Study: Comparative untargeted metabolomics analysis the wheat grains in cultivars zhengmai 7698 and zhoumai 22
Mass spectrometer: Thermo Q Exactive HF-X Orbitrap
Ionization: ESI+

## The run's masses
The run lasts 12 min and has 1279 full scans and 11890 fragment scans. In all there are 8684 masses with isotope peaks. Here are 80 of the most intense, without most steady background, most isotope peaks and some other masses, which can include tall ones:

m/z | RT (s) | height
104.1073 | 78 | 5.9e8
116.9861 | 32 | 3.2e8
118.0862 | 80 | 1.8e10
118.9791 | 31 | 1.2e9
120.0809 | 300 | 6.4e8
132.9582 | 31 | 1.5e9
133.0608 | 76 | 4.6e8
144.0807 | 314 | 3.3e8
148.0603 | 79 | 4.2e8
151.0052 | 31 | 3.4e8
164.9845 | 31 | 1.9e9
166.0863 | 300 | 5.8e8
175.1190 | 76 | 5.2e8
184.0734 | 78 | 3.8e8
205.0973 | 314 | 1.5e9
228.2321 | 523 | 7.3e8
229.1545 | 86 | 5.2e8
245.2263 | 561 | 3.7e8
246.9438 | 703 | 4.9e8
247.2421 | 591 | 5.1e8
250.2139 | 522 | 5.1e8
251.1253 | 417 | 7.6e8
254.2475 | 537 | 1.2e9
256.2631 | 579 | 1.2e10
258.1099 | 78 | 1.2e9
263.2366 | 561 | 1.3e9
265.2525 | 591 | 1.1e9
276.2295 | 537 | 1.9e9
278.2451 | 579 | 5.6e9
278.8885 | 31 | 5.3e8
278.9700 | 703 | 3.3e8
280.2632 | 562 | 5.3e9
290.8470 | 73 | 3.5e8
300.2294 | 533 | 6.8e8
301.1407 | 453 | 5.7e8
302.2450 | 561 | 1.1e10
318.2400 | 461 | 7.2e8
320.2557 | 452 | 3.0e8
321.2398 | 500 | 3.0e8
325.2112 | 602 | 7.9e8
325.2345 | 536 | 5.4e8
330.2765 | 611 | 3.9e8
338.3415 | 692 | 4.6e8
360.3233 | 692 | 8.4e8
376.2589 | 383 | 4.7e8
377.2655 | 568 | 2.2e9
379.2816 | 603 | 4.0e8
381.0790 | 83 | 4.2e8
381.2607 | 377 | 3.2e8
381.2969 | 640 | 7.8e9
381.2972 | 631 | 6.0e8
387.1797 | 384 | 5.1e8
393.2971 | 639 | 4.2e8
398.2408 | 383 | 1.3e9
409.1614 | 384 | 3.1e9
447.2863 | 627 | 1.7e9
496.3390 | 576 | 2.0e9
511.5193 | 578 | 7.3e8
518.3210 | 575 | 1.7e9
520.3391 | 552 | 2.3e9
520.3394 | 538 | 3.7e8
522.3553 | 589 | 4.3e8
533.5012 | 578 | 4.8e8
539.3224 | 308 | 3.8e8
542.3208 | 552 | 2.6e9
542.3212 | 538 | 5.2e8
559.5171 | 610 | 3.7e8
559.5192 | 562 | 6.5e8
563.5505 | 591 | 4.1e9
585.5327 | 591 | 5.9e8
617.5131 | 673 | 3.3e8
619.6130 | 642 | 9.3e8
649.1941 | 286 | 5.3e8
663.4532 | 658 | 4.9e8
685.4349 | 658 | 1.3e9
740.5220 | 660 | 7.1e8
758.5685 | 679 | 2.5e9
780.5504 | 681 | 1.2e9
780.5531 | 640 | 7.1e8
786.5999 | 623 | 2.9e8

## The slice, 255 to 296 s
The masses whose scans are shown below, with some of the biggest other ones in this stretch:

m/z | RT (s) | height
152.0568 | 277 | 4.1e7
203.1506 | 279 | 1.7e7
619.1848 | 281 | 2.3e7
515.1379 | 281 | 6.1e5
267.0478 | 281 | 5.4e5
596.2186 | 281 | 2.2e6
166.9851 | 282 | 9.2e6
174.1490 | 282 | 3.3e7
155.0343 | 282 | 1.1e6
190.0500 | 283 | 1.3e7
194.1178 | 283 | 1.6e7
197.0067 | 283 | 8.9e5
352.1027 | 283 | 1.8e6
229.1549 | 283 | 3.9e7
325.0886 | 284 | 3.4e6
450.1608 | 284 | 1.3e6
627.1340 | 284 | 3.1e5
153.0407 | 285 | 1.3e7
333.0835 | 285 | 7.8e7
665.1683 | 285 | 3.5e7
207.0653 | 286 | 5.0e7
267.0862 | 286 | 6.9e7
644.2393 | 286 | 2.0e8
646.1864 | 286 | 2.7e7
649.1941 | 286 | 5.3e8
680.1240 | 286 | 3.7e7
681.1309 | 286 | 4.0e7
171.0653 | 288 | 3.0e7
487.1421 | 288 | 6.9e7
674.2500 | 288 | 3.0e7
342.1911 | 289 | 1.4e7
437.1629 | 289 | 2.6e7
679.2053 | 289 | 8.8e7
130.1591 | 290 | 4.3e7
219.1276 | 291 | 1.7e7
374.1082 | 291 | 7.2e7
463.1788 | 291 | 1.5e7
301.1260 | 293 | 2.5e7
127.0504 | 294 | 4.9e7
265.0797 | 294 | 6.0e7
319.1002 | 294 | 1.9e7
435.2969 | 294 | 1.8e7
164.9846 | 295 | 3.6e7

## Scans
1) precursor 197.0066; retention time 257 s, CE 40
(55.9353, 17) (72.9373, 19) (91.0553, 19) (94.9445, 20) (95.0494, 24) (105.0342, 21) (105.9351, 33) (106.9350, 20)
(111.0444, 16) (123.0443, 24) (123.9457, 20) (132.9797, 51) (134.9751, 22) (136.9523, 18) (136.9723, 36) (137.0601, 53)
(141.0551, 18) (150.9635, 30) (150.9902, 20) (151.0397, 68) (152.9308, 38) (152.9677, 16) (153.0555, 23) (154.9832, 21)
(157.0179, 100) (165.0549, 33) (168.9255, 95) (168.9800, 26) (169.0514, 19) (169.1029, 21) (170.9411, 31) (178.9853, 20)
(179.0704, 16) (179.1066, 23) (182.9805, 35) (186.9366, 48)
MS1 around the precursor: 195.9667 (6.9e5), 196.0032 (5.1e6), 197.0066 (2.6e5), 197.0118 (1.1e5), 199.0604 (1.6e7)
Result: Unassigned. The spectrum may be mixed.

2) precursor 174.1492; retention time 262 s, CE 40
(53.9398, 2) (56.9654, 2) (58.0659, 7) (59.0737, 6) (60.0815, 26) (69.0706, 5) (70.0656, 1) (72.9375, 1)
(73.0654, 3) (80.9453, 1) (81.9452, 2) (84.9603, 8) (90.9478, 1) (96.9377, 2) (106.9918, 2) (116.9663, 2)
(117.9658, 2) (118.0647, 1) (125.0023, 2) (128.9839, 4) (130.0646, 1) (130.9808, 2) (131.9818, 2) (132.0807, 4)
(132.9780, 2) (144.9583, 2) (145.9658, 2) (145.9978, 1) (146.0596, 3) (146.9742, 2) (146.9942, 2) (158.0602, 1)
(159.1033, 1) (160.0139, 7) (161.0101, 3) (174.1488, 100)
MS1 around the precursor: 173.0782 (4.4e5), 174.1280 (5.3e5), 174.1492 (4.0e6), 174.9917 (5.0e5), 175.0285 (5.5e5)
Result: C9H20NO2+; most likely C9H19NO2 as [M+H]+. No structure assigned.
Peaks: 174.1488 precursor; 73.0654 C4H9O+; 70.0656 C4H8N+; 69.0706 C5H9+; 60.0815 C3H10N+; 58.0659 C3H8N+

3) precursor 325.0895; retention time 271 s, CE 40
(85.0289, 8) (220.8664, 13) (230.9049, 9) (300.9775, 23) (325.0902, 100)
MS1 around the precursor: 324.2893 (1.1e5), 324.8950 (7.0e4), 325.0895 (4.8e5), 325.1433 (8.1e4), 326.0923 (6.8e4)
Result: Ion formula probably C13H18NaO8+. This scan alone may not settle the call.

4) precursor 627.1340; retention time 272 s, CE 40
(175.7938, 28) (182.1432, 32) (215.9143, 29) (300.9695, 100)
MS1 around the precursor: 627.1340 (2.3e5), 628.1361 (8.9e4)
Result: Likely inorganic or metal-containing ion.

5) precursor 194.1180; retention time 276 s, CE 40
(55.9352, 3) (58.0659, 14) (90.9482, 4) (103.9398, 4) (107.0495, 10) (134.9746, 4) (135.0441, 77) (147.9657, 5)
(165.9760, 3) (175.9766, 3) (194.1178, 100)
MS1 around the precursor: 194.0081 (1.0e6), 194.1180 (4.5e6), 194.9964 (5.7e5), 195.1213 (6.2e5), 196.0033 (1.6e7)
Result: Ion formula probably C11H16NO2+. This spectrum alone may not be enough to confirm it.
Peaks: 194.1178 precursor; 135.0441 C8H7O2+ loss of C3H9N; 107.0495 C7H7O+ loss of C4H9NO; 58.0659 C3H8N+

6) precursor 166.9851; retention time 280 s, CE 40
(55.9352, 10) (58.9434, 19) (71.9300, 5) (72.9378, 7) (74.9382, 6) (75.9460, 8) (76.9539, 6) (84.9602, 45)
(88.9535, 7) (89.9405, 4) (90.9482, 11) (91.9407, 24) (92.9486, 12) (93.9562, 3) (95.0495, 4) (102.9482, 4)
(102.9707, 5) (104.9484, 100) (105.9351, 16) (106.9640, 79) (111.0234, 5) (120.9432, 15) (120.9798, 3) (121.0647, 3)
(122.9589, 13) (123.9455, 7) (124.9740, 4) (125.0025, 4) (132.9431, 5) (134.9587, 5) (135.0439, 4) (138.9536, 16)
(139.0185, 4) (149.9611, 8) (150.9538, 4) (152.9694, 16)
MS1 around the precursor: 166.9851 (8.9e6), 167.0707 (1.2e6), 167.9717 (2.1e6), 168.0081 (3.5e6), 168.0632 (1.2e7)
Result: Likely inorganic or metal-containing ion.

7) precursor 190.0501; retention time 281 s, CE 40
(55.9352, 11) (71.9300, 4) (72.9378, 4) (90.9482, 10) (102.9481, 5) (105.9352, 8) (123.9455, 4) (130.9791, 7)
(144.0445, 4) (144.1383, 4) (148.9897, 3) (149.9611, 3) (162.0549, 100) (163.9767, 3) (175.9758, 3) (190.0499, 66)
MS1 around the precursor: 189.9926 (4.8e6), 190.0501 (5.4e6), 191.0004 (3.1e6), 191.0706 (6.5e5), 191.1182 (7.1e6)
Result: Composition C10H8NO3+; not identified further.
Structure candidates for C10H7NO3 [M+H]+, most likely first: Kynurenic acid, O=C(O)c1cc(=O)c2ccccc2[nH]1 0.26; 8-hydroxy-2-quinolinecarboxylic acid, O=C(O)c1ccc2cccc(O)c2n1 0.07; (4-oxo-1H-quinolin-2-yl) formate, O=COc1cc(=O)c2ccccc2[nH]1 0.04; something else 0.63
Peaks: 190.0499 precursor; 162.0549 C9H8NO2+ loss of CO; 144.0445 C9H6NO+ loss of CH2O2

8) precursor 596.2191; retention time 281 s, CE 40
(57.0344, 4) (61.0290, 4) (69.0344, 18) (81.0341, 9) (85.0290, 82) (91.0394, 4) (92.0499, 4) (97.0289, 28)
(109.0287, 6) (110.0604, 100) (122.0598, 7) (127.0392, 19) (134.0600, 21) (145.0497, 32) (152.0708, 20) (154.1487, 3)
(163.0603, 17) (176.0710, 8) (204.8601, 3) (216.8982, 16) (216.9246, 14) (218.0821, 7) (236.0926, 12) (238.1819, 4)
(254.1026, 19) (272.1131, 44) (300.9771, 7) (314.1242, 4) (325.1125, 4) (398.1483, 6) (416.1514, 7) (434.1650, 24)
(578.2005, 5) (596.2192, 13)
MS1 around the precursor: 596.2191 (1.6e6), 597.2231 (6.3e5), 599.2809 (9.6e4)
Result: C24H38NO16+; most likely C24H37NO16 as [M+H]+. No structure assigned.
Peaks: 596.2192 precursor; 272.1131 C12H18NO6+; 254.1026 C12H16NO5+; 238.1819 C14H24NO2+; 236.0926 C12H14NO4+; 218.0821 C12H12NO3+; 176.0710 C10H10NO2+; 163.0603 C6H11O5+; 152.0708 C8H10NO2+; 145.0497 C6H9O4+; 134.0600 C8H8NO+; 127.0392 C6H7O3+; 122.0598 C7H8NO+; 110.0604 C6H8NO+; 109.0287 C6H5O2+; 97.0289 C5H5O2+; 92.0499 C6H6N+; 91.0394 C3H7O3+; 85.0290 C4H5O2+; 81.0341 C5H5O+; 69.0344 C4H5O+; 61.0290 C2H5O2+

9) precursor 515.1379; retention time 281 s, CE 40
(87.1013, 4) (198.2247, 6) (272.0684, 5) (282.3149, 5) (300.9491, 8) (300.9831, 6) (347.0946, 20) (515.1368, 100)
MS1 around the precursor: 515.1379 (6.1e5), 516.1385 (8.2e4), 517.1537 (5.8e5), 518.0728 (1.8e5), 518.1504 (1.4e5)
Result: Ion formula probably C20H28NaO14+. This scan alone may not settle the call.
Peaks: 515.1368 precursor; 347.0946 C12H20NaO10+; 272.0684 C15H12O5+•

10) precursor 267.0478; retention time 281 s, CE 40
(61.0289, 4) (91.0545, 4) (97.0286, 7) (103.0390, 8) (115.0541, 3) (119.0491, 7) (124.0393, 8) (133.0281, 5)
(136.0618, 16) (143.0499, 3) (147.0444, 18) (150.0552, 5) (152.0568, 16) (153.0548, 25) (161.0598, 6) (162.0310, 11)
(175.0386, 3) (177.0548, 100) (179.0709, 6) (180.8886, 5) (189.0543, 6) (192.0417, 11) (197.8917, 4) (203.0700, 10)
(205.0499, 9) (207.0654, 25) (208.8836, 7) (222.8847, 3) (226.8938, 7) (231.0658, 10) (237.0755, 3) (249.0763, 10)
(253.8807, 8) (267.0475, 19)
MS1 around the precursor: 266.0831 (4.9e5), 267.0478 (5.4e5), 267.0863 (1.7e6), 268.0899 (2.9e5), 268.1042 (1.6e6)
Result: Composition C10H12NaO7+; not identified further. This ion alone may not settle the call.
Peaks: 267.0475 precursor; 192.0417 C10H8O4+•; 162.0310 C9H6O3+•; 153.0548 C8H9O3+; 147.0444 C9H7O2+; 133.0281 C8H5O2+; 119.0491 C8H7O+; 103.0390 C4H7O3+; 97.0286 C5H5O2+

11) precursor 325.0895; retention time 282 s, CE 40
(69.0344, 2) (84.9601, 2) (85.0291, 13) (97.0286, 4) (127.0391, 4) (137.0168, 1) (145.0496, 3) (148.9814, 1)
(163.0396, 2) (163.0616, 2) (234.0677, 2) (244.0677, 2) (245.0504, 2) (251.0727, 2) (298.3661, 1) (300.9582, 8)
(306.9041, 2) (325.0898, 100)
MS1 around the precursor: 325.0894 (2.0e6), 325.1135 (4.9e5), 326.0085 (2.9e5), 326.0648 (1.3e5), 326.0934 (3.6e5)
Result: Ion formula probably C13H18NaO8+.
Peaks: 325.0898 precursor; 163.0396 C9H7O3+; 145.0496 C6H9O4+; 127.0391 C6H7O3+; 97.0286 C5H5O2+; 85.0291 C4H5O2+; 69.0344 C4H5O+

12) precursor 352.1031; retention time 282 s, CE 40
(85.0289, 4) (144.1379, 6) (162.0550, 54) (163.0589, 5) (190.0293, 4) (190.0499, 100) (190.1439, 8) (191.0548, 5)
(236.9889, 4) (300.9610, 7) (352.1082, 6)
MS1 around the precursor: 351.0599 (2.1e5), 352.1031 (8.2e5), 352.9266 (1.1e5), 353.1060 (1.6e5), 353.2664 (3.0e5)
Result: C16H18NO8+; most likely C16H17NO8 as [M+H]+. No structure assigned.
Peaks: 190.0499 C10H8NO3+; 162.0550 C9H8NO2+; 85.0289 C4H5O2+

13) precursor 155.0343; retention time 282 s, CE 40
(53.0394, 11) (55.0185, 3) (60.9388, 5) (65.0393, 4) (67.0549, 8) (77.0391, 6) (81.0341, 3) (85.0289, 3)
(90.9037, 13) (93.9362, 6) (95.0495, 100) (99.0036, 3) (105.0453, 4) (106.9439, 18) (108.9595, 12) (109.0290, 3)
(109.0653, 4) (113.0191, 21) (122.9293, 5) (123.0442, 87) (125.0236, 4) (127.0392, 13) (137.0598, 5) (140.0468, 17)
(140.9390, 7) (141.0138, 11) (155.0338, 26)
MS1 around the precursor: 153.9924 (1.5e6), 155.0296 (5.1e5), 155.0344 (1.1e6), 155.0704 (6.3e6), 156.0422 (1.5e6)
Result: C7H7O4+; most likely C7H6O4 as [M+H]+. No structure assigned. The spectrum may be mixed.

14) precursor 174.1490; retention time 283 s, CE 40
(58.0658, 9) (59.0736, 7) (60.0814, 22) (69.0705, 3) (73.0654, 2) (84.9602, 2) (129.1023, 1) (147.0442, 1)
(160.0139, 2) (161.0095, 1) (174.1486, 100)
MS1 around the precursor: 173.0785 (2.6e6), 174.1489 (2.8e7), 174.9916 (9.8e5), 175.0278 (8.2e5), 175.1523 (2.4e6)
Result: Composition C9H20NO2+; not identified further. Likely class: Carboxylic acids and derivatives.
Peaks: 174.1486 precursor; 73.0654 C4H9O+; 69.0705 C5H9+; 60.0814 C3H10N+; 58.0658 C3H8N+

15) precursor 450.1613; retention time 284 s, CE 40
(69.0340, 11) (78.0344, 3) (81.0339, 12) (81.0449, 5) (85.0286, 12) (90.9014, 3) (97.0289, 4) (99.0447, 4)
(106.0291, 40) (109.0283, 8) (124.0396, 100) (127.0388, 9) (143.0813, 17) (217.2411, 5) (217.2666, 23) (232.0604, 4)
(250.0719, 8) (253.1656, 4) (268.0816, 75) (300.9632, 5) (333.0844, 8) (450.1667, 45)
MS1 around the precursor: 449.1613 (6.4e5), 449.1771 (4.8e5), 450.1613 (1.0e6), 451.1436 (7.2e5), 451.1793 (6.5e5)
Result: C18H28NO12+; most likely C18H27NO12 as [M+H]+. No structure assigned. Likely class: Fatty Acyls.
Structure candidates for C18H27NO12 [M+H]+, most likely first: O=C(OCC1OC(OCC(O)C(O)C(O)C(O)CO)C(O)C(O)C1O)c1cccnc1 (in silico) 0.10; O=C(OCC1OC(OC(C(O)CO)C(O)C(O)CO)C(O)C(O)C1O)c1cccnc1 (in silico) 0.08; something else 0.82
Peaks: 450.1667 precursor; 268.0816 C12H14NO6+; 232.0604 C12H10NO4+; 127.0388 C6H7O3+; 124.0396 C6H6NO2+; 109.0283 C6H5O2+; 106.0291 C6H4NO+; 99.0447 C5H7O2+; 97.0289 C5H5O2+; 85.0286 C4H5O2+; 81.0339 C5H5O+; 69.0340 C4H5O+

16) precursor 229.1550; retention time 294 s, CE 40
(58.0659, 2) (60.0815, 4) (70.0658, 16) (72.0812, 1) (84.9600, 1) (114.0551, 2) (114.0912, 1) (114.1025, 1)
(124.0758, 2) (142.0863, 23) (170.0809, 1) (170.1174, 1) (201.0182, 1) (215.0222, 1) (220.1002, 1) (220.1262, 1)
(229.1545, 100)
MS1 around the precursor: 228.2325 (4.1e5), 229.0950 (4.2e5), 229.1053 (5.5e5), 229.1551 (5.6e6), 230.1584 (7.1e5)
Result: [M]+ of C11H21N2O3; best candidate, uncertain: Tmap, CC(C(=O)N1CCCC1C(=O)[O-])[N+](C)(C)C. Likely class: Carboxylic acids and derivatives.
Structure candidates for C11H20N2O3 [M]+, most likely first: Tmap, CC(C(=O)N1CCCC1C(=O)[O-])[N+](C)(C)C 0.69; something else 0.31
Peaks: 229.1545 precursor; 170.0809 C8H12NO3+ loss of C3H9N; 142.0863 C7H12NO2+ loss of C4H9NO; 124.0758 C7H10NO+; 114.0912 C6H12NO+; 114.0551 C5H8NO2+; 70.0658 C4H8N+; 60.0815 C3H10N+; 58.0659 C3H8N+

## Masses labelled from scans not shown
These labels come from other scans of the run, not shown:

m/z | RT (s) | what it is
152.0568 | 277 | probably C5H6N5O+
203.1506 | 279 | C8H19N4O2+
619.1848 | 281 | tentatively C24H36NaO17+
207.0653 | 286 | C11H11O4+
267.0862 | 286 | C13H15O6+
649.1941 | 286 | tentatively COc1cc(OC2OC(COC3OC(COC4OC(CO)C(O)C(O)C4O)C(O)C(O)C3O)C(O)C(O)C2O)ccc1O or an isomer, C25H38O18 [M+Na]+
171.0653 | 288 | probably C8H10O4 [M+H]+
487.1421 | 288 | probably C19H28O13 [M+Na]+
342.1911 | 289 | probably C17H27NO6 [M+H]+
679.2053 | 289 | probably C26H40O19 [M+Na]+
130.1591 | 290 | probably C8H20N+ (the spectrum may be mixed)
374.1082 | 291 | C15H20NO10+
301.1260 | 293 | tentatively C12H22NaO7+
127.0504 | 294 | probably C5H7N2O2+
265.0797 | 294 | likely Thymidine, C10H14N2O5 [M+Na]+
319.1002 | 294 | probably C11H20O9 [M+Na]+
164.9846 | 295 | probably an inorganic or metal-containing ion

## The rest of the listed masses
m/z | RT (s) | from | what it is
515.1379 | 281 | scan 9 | tentatively C20H28NaO14+
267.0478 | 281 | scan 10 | probably C10H12NaO7+
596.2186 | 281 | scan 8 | probably C24H37NO16 [M+H]+
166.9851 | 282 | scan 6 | probably an inorganic or metal-containing ion
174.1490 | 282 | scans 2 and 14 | probably C9H19NO2 [M+H]+
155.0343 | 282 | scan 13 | probably C7H6O4 [M+H]+ (the spectrum may be mixed)
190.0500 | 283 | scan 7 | C10H8NO3+
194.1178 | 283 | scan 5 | tentatively C11H16NO2+
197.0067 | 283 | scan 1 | unknown
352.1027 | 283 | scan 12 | probably C16H17NO8 [M+H]+
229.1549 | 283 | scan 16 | tentatively Tmap, C11H21N2O3 [M]+
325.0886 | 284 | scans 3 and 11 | tentatively C13H18NaO8+
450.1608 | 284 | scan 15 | probably C18H27NO12 [M+H]+
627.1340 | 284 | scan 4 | probably an inorganic or metal-containing ion
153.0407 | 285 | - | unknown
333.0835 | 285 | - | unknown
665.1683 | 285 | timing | probably [M+K]+ of the molecule that gives 649.1941 (C25H38O18)
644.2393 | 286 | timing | probably [M+NH4]+ of the molecule that gives 649.1941 (C25H38O18)
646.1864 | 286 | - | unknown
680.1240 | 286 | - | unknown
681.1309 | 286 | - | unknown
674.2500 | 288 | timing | probably [M+NH4]+ of the molecule that gives 679.2053 (C26H40O19)
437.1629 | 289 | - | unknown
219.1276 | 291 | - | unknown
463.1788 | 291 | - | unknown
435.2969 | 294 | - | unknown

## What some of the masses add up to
- At 286 s, 3 masses probably come from one molecule, tentatively COc1cc(OC2OC(COC3OC(COC4OC(CO)C(O)C(O)C4O)C(O)C(O)C3O)C(O)C(O)C2O)ccc1O or an isomer (C25H38O18): 649.1941 [M+Na]+, 644.2393 [M+NH4]+ and 665.1683 [M+K]+.
- At 289 s, 2 masses probably come from one molecule, C26H40O19: 679.2053 [M+Na]+ and 674.2500 [M+NH4]+.